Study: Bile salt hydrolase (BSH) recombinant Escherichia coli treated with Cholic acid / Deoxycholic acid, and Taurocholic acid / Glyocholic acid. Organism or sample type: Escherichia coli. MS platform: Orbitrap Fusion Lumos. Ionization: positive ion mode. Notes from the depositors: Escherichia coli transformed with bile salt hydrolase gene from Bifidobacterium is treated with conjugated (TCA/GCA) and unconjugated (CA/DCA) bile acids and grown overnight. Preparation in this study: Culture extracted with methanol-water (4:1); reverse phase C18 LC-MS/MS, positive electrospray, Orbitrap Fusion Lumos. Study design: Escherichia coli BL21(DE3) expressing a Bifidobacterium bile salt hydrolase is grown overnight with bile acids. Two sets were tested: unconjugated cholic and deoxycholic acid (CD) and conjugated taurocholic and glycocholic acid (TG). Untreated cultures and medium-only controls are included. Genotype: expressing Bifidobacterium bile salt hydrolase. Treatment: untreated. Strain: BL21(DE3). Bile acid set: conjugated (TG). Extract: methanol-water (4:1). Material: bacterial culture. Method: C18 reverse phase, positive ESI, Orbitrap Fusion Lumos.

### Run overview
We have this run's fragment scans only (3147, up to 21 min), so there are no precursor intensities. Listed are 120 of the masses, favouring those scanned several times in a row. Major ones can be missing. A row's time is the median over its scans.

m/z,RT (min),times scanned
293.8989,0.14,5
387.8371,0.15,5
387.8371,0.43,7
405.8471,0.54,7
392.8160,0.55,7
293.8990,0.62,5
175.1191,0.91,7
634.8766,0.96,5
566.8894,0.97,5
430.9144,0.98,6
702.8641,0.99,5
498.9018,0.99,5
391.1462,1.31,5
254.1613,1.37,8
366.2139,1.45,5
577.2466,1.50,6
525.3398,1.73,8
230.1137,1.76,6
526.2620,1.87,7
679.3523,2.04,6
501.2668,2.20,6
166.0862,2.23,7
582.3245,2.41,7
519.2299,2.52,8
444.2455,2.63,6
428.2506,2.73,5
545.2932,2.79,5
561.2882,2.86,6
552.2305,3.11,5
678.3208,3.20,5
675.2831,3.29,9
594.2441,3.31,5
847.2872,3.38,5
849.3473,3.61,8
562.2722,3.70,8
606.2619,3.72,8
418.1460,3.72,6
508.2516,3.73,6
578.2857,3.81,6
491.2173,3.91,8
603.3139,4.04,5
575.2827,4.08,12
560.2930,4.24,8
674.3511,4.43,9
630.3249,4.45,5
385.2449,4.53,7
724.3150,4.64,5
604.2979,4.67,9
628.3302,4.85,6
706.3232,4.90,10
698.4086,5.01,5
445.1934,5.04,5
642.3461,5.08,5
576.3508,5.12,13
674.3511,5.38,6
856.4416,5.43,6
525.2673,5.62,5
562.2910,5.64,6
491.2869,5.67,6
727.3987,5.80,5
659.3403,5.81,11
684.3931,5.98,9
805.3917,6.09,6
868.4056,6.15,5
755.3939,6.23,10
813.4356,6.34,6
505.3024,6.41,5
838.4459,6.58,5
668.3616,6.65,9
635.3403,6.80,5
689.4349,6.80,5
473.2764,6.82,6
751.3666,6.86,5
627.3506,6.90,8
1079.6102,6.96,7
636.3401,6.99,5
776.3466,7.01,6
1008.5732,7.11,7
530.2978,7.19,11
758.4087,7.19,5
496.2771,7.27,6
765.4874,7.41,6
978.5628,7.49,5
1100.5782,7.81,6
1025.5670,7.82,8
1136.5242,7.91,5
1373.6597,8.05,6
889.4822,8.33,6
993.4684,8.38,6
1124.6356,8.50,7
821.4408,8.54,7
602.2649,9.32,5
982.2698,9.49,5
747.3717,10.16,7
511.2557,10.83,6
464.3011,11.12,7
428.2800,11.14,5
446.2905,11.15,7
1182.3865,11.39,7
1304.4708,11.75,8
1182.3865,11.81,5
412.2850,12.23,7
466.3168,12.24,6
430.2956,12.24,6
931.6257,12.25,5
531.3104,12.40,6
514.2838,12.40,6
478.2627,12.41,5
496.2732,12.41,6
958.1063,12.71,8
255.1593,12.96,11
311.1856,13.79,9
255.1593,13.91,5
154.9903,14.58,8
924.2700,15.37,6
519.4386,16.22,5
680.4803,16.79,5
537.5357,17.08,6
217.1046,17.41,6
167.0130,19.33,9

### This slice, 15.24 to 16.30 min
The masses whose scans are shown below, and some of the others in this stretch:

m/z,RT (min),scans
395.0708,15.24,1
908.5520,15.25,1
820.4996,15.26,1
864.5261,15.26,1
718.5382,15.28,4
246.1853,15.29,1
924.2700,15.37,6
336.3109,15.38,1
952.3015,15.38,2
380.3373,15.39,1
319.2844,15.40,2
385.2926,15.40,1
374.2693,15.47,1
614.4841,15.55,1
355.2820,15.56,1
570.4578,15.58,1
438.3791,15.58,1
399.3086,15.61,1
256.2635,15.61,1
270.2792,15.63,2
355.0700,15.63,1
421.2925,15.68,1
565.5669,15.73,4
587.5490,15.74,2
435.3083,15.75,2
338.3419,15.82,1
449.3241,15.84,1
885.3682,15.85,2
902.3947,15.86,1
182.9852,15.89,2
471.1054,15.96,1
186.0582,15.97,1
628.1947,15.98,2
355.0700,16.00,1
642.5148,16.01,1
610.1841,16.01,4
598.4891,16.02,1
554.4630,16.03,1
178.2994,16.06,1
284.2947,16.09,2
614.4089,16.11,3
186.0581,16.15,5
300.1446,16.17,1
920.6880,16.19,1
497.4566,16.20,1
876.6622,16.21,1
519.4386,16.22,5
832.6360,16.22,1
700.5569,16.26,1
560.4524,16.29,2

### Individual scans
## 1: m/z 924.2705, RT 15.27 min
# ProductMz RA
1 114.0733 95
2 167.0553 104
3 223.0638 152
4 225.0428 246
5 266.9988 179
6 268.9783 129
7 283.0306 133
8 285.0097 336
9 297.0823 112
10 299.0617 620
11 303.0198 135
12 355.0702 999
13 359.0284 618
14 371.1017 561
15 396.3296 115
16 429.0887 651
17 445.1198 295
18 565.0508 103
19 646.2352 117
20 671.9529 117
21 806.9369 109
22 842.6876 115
Reads as siloxane background ion. Estimated probability 0.95.

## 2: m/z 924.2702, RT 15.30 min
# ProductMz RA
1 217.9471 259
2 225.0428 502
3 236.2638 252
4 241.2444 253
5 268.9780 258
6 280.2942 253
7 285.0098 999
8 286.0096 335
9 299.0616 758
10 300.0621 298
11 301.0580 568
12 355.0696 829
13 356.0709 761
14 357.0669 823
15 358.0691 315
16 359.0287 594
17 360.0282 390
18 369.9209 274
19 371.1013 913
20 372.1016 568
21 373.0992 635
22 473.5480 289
Reads as siloxane background ion. This scan alone may not settle the call. Estimated probability 0.93.

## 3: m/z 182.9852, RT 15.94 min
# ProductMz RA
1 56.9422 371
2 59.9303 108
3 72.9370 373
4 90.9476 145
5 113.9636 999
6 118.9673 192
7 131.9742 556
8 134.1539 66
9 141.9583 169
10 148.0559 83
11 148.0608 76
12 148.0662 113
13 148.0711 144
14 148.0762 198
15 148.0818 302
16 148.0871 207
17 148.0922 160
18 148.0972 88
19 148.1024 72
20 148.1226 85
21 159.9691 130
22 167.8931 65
Reads as inorganic or metal-containing ion. This scan alone may not settle the call. Estimated probability 0.78.

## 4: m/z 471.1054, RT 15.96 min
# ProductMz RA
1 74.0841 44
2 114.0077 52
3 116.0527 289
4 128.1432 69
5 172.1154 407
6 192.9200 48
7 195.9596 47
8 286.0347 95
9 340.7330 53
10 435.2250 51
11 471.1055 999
Reads as aluminium adduct ion (AlC17H25O12Na+). Estimated probability 0.61.

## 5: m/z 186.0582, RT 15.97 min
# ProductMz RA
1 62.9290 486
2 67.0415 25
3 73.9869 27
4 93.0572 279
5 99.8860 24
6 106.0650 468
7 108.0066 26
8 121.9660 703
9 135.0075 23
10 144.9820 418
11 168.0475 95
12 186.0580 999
Reads as metal adduct ion. Estimated probability 0.51.

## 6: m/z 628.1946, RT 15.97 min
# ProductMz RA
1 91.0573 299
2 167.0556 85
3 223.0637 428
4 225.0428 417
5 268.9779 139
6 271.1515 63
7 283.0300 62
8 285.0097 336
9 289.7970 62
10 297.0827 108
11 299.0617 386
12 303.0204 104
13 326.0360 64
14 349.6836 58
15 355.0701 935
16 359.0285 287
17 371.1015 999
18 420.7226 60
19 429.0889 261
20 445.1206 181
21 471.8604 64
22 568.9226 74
Reads as siloxane background ion. Estimated probability 0.95.

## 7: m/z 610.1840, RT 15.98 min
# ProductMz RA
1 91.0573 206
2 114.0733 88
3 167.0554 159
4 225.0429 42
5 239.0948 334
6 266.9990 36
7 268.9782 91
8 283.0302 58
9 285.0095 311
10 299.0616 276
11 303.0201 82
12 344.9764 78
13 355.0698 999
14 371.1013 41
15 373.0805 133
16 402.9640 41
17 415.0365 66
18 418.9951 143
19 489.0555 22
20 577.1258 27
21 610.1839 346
Reads as siloxane background ion. Estimated probability 0.95.

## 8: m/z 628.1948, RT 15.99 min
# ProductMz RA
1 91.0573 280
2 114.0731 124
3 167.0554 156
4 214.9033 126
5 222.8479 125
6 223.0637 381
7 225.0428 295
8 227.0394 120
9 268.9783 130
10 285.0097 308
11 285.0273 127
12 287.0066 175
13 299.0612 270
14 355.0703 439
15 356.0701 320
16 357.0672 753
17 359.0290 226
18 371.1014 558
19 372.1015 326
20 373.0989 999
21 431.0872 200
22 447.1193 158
Reads as siloxane background ion. This scan alone may not settle the call. Estimated probability 0.93.

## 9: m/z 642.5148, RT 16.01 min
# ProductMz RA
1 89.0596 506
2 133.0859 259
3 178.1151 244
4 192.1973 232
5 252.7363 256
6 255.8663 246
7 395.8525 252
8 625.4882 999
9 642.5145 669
Tentative composition C33H72NO10+. Estimated probability 0.63.
Peaks:
- 89.0596 C4H9O2+
- 133.0859 C6H13O3+
- 625.4882 C33H69O10+
- 642.5145 precursor
Chance of each structure for C33H68O10 [M+NH4]+:
- CCCCCCCCCCCCCCCOCCOCCOCCOCCOCCOCCOCCOCCOCCO 0.18
- other 0.82

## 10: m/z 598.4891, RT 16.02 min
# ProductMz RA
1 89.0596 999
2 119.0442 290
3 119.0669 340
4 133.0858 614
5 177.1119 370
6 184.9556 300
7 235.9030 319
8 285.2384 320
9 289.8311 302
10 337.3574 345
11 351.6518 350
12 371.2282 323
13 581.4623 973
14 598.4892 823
Tentative composition C31H68NO9+. Estimated probability 0.64.
Peaks:
- 371.2282 C16H35O9+
- 581.4623 C31H65O9+
- 598.4892 precursor
Chance of each structure for C31H64O9 [M+NH4]+:
- CCCCCCCCCCCCCCCOCCOCCOCCOCCOCCOCCOCCOCCO 0.16
- other 0.84

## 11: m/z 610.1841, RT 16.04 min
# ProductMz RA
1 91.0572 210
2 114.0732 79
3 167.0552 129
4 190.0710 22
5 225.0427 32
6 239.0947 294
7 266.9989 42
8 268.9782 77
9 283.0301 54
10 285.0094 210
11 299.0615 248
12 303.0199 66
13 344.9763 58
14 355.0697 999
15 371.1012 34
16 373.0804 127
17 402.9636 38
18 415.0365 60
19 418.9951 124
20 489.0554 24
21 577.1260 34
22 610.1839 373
Reads as siloxane background ion. Estimated probability 0.95.

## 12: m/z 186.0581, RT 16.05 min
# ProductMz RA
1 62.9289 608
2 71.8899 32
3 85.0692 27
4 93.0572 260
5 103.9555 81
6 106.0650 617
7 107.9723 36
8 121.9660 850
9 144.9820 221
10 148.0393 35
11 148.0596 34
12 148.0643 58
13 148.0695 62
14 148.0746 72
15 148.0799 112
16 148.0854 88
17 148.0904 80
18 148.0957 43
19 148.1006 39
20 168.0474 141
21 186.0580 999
Reads as metal adduct ion. Estimated probability 0.51.

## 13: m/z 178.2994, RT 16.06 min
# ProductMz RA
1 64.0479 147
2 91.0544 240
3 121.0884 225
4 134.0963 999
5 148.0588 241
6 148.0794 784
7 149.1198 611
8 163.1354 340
No annotation.

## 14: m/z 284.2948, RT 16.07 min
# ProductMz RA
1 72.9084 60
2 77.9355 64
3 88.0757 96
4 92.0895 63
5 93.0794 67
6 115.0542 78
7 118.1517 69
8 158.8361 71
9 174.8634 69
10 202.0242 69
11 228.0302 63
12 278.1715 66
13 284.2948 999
The ion is C18H38NO+. May be an in-source fragment.

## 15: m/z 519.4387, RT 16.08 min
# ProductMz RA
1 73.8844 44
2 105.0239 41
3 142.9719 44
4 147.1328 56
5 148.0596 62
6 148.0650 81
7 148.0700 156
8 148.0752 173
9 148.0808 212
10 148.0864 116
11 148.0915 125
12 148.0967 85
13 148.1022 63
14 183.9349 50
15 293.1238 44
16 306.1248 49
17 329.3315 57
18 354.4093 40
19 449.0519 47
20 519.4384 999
Unknown.

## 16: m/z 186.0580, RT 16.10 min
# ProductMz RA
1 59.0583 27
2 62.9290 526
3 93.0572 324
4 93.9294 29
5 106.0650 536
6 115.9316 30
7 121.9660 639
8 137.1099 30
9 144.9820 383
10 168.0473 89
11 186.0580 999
Reads as metal adduct ion. Estimated probability 0.51.

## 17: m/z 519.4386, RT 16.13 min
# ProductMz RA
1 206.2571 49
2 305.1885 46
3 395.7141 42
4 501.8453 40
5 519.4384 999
Tentative composition C31H60NaO4+. This ion alone may not settle the call.

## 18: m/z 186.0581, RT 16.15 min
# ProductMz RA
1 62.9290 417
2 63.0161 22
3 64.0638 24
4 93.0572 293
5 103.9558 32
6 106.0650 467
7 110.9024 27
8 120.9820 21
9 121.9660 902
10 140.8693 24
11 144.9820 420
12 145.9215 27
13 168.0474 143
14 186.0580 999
Reads as metal adduct ion. Estimated probability 0.51.

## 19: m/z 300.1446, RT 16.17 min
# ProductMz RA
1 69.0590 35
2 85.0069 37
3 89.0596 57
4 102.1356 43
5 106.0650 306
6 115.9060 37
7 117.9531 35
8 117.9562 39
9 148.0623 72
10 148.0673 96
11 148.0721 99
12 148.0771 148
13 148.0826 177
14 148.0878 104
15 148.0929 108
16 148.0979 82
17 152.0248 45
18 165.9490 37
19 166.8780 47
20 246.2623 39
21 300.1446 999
Low-mass fragments fit 106.0650 C7H8N+, 89.0596 C4H9O2+. Possible markers: 89.0596 (polyethylene glycol unit).

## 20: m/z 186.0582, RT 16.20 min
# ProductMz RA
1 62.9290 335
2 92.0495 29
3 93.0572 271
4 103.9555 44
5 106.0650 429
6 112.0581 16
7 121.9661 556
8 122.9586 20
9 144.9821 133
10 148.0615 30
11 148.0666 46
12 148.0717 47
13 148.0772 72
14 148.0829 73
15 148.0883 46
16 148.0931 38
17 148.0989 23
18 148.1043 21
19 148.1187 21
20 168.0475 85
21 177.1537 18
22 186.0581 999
Reads as metal adduct ion. Estimated probability 0.51.

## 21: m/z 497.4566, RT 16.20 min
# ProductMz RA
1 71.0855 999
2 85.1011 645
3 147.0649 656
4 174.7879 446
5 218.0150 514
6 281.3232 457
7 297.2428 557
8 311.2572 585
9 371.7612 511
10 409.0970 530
Tentative composition C31H61O4+. Estimated probability 0.89.
Peaks:
- 71.0855 C5H11+
- 85.1011 C6H13+
- 147.0649 C6H11O4+
- 297.2428 C18H33O3+
- 311.2572 C19H35O3+

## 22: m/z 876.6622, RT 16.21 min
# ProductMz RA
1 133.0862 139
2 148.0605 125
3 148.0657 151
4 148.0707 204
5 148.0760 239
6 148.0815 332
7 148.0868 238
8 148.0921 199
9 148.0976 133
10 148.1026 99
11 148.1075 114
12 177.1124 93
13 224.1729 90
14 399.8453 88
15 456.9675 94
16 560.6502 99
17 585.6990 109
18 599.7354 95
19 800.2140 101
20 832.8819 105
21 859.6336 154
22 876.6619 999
Tentative composition C44H94NO15+. The call may need more than this one scan.

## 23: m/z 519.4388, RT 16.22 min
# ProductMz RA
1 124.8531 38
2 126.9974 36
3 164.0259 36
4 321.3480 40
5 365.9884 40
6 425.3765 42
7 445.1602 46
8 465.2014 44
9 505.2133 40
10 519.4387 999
Tentative composition C31H60NaO4+. This ion alone may not settle the call.

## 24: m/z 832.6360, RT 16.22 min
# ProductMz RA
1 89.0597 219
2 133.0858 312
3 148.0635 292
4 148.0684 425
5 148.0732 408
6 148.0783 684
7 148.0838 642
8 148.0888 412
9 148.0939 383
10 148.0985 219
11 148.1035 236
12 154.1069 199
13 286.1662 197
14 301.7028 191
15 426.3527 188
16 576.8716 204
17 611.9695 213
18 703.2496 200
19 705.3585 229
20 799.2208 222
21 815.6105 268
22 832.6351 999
Low-mass fragments fit 133.0858 C6H13O3+, 89.0597 C4H9O2+. Possible markers: 133.0858 (polyethylene glycol unit), 89.0597 (polyethylene glycol unit).

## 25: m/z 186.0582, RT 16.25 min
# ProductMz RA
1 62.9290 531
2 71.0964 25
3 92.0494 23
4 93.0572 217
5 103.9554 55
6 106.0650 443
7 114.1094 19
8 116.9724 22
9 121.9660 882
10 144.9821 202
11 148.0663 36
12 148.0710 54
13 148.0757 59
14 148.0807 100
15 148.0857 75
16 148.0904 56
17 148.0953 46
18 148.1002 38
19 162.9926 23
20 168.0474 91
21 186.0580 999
Reads as metal adduct ion. Estimated probability 0.51.

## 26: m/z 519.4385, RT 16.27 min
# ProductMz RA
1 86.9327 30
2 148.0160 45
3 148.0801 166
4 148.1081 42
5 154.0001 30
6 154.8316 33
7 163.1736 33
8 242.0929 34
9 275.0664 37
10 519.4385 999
Tentative composition C31H60NaO4+. This ion alone may not settle the call.

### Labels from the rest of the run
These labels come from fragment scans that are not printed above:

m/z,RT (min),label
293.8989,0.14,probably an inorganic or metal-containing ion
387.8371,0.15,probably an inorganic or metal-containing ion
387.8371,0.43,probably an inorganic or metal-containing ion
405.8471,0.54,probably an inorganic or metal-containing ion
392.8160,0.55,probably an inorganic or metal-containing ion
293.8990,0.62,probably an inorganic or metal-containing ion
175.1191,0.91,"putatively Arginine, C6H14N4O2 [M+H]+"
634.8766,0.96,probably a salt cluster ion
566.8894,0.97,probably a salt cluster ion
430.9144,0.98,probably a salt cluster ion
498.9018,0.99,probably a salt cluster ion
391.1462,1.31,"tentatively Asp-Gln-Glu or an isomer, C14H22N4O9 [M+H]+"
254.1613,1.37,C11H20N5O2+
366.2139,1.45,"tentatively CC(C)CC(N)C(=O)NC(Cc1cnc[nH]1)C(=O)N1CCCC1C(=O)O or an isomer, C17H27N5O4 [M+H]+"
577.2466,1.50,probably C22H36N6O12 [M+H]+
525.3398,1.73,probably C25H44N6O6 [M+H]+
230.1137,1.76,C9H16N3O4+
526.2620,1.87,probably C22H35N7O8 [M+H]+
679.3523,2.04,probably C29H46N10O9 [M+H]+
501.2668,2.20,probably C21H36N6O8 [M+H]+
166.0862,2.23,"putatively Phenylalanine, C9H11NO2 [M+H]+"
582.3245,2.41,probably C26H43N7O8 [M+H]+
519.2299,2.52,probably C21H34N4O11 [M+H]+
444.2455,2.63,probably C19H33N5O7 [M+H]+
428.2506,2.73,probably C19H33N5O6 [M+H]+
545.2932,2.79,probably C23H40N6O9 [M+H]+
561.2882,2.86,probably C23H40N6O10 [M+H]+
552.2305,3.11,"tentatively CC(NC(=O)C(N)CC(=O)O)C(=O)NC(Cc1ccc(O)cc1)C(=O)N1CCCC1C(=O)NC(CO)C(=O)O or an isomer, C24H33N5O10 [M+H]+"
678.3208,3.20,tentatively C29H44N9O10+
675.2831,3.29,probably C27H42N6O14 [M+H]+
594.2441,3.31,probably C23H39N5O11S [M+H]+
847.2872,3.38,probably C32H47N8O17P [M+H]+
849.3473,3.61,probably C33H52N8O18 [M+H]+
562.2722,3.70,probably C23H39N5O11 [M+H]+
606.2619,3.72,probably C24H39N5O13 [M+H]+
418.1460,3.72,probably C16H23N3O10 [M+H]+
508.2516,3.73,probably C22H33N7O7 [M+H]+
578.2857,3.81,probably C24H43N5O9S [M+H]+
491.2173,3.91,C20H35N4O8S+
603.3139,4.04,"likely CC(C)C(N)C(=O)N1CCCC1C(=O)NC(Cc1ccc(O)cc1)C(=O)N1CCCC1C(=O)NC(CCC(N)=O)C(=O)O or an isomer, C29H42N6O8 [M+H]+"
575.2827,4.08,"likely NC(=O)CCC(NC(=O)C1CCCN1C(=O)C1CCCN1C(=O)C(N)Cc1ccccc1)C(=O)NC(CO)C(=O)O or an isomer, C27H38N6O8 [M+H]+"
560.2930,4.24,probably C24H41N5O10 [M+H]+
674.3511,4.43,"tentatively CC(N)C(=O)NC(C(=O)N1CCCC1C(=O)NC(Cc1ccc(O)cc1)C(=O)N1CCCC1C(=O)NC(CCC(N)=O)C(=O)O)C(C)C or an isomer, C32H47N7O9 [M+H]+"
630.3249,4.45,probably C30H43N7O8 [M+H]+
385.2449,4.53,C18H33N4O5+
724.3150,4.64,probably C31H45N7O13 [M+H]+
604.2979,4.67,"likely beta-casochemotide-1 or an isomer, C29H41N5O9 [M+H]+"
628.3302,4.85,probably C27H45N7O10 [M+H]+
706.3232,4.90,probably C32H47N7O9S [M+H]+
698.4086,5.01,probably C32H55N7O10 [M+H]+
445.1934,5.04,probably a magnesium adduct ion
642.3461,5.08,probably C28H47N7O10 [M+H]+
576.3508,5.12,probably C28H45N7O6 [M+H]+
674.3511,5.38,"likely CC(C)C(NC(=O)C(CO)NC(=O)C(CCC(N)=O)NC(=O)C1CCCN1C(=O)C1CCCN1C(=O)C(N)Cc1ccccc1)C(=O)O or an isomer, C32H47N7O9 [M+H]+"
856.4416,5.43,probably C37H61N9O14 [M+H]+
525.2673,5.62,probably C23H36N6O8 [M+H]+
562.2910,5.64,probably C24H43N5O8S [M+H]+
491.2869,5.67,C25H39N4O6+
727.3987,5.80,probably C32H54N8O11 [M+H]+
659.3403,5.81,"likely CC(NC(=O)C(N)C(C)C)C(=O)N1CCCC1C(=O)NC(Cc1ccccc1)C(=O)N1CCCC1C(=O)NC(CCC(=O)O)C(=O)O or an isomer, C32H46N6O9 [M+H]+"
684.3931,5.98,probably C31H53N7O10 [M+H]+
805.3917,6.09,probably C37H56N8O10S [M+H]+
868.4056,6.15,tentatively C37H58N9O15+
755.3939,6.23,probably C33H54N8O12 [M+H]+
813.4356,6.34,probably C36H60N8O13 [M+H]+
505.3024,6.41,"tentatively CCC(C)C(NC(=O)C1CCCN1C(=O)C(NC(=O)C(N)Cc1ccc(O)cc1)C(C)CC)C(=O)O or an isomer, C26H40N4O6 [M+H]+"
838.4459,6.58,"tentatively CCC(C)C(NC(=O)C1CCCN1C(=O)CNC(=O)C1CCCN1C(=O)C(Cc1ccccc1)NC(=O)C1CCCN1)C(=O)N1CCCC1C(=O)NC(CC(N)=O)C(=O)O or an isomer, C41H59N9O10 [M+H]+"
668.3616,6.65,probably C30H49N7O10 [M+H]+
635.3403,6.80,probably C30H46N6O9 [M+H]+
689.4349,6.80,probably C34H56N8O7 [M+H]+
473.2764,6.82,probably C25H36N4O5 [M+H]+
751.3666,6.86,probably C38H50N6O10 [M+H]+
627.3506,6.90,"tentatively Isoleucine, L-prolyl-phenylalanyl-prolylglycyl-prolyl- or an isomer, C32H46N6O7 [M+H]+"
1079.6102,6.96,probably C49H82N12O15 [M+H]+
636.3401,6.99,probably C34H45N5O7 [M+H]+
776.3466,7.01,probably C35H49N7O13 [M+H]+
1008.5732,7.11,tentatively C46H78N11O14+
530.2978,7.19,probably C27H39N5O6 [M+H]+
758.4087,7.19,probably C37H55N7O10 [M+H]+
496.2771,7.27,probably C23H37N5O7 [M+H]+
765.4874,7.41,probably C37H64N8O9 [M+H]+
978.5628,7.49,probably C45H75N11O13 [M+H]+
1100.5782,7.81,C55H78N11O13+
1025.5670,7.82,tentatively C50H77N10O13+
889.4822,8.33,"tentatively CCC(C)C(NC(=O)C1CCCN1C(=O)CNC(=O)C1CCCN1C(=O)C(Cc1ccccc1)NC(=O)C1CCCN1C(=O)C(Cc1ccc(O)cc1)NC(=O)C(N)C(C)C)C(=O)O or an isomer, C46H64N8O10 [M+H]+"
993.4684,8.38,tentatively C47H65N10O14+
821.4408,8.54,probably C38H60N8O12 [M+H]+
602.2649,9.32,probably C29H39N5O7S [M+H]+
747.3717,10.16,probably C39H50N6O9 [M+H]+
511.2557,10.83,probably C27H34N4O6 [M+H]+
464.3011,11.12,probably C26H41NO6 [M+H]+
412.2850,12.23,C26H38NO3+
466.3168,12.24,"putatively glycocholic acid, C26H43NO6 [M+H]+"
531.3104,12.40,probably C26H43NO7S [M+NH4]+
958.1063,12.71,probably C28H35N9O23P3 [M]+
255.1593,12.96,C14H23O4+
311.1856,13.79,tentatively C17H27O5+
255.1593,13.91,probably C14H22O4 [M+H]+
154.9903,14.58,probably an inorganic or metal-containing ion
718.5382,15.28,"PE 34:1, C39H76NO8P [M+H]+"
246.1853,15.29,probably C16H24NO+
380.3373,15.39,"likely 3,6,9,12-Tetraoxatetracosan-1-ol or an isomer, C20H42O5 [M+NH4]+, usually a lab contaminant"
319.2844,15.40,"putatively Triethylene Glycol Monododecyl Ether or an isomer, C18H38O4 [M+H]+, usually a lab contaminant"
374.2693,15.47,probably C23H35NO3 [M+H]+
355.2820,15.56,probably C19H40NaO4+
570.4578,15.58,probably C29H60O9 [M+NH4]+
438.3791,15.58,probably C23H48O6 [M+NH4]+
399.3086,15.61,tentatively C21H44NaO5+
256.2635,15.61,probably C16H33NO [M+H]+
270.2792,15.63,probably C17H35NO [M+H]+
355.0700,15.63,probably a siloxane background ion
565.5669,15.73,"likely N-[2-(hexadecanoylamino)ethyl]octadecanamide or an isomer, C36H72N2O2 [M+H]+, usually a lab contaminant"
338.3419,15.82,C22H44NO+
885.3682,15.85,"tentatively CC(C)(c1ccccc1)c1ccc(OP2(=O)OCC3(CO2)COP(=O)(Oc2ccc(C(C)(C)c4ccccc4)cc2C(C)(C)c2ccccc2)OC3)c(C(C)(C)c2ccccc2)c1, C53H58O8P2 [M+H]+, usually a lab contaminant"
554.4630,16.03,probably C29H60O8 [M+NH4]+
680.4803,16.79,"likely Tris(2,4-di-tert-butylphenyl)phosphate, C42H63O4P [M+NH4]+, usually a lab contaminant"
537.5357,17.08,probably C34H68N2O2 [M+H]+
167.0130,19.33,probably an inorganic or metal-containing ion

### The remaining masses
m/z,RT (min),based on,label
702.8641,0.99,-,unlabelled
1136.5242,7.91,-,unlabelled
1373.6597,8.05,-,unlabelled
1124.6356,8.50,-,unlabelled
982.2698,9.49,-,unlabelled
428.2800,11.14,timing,probably [M+H-2H2O]+ of the molecule that gives 464.3011 (C26H41NO6)
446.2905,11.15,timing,probably [M+H-H2O]+ of the molecule that gives 464.3011 (C26H41NO6)
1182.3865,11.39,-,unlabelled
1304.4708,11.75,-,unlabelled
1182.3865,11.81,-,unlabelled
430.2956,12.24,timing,probably [M+H-2H2O]+ of the molecule that gives 466.3168 (putatively glycocholic acid)
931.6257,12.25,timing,probably [2M+H]+ of the molecule that gives 466.3168 (putatively glycocholic acid)
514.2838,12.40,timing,probably [M+H]+ of the molecule that gives 531.3104 (C26H43NO7S)
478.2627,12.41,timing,probably [M+H-2H2O]+ of the molecule that gives 531.3104 (C26H43NO7S)
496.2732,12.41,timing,probably [M+H-H2O]+ of the molecule that gives 531.3104 (C26H43NO7S)
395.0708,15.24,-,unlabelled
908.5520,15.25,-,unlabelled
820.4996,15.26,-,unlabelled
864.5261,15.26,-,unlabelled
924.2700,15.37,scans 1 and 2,probably a siloxane background ion
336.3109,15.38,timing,"probably [M+NH4]+ of the molecule that gives 319.2844 (putatively Triethylene Glycol Monododecyl Ether or an isomer), usually a lab contaminant"
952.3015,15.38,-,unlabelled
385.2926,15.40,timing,"probably [M+Na]+ of the molecule that gives 380.3373 (likely 3,6,9,12-Tetraoxatetracosan-1-ol or an isomer), usually a lab contaminant"
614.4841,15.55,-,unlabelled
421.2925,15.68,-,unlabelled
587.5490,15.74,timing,"probably [M+Na]+ of the molecule that gives 565.5669 (likely N-[2-(hexadecanoylamino)ethyl]octadecanamide or an isomer), usually a lab contaminant"
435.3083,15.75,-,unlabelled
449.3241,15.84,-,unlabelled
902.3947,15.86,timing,"probably [M+NH4]+ of the molecule that gives 885.3682 (C53H58O8P2), usually a lab contaminant"
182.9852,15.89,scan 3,probably an inorganic or metal-containing ion
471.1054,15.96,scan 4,probably an aluminium adduct ion
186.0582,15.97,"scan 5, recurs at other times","probably a metal adduct ion (perhaps background, or a peak's tail)"
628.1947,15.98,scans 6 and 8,probably a siloxane background ion
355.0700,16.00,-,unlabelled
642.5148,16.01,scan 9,tentatively C33H72NO10+
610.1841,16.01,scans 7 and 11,probably a siloxane background ion
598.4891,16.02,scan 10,tentatively C31H68NO9+
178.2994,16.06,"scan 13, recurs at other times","unlabelled (perhaps background, or a peak's tail)"
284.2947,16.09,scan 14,probably C18H38NO+
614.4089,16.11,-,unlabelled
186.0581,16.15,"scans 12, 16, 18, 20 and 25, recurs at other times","probably a metal adduct ion (perhaps background, or a peak's tail)"
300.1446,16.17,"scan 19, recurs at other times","unlabelled (perhaps background, or a peak's tail)"
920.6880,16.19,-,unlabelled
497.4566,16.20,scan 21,tentatively C31H61O4+
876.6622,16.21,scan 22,tentatively C44H94NO15+
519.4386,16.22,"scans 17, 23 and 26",tentatively C31H60NaO4+
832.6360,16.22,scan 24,unlabelled
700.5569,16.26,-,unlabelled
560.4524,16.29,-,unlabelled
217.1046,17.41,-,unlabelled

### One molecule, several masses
- At 11.12 min, 3 masses probably come from one molecule, C26H41NO6: 464.3011 [M+H]+, 446.2905 [M+H-H2O]+ and 428.2800 [M+H-2H2O]+.
- At 12.24 min, 3 masses probably come from one molecule, putatively glycocholic acid (C26H43NO6): 466.3168 [M+H]+, 430.2956 [M+H-2H2O]+ and 931.6257 [2M+H]+.
- At 12.40 min, 4 masses probably come from one molecule, C26H43NO7S: 531.3104 [M+NH4]+, 514.2838 [M+H]+, 496.2732 [M+H-H2O]+ and 478.2627 [M+H-2H2O]+.
- At 15.39 min, 2 masses probably come from one molecule, likely 3,6,9,12-Tetraoxatetracosan-1-ol or an isomer (C20H42O5), usually a lab contaminant: 380.3373 [M+NH4]+ and 385.2926 [M+Na]+.
- At 15.40 min, 2 masses probably come from one molecule, putatively Triethylene Glycol Monododecyl Ether or an isomer (C18H38O4), usually a lab contaminant: 319.2844 [M+H]+ and 336.3109 [M+NH4]+.
- At 15.73 min, 2 masses probably come from one molecule, likely N-[2-(hexadecanoylamino)ethyl]octadecanamide or an isomer (C36H72N2O2), usually a lab contaminant: 565.5669 [M+H]+ and 587.5490 [M+Na]+.
- At 15.85 min, 2 masses probably come from one molecule, tentatively CC(C)(c1ccccc1)c1ccc(OP2(=O)OCC3(CO2)COP(=O)(Oc2ccc(C(C)(C)c4ccccc4)cc2C(C)(C)c2ccccc2)OC3)c(C(C)(C)c2ccccc2)c1 (C53H58O8P2), usually a lab contaminant: 885.3682 [M+H]+ and 902.3947 [M+NH4]+.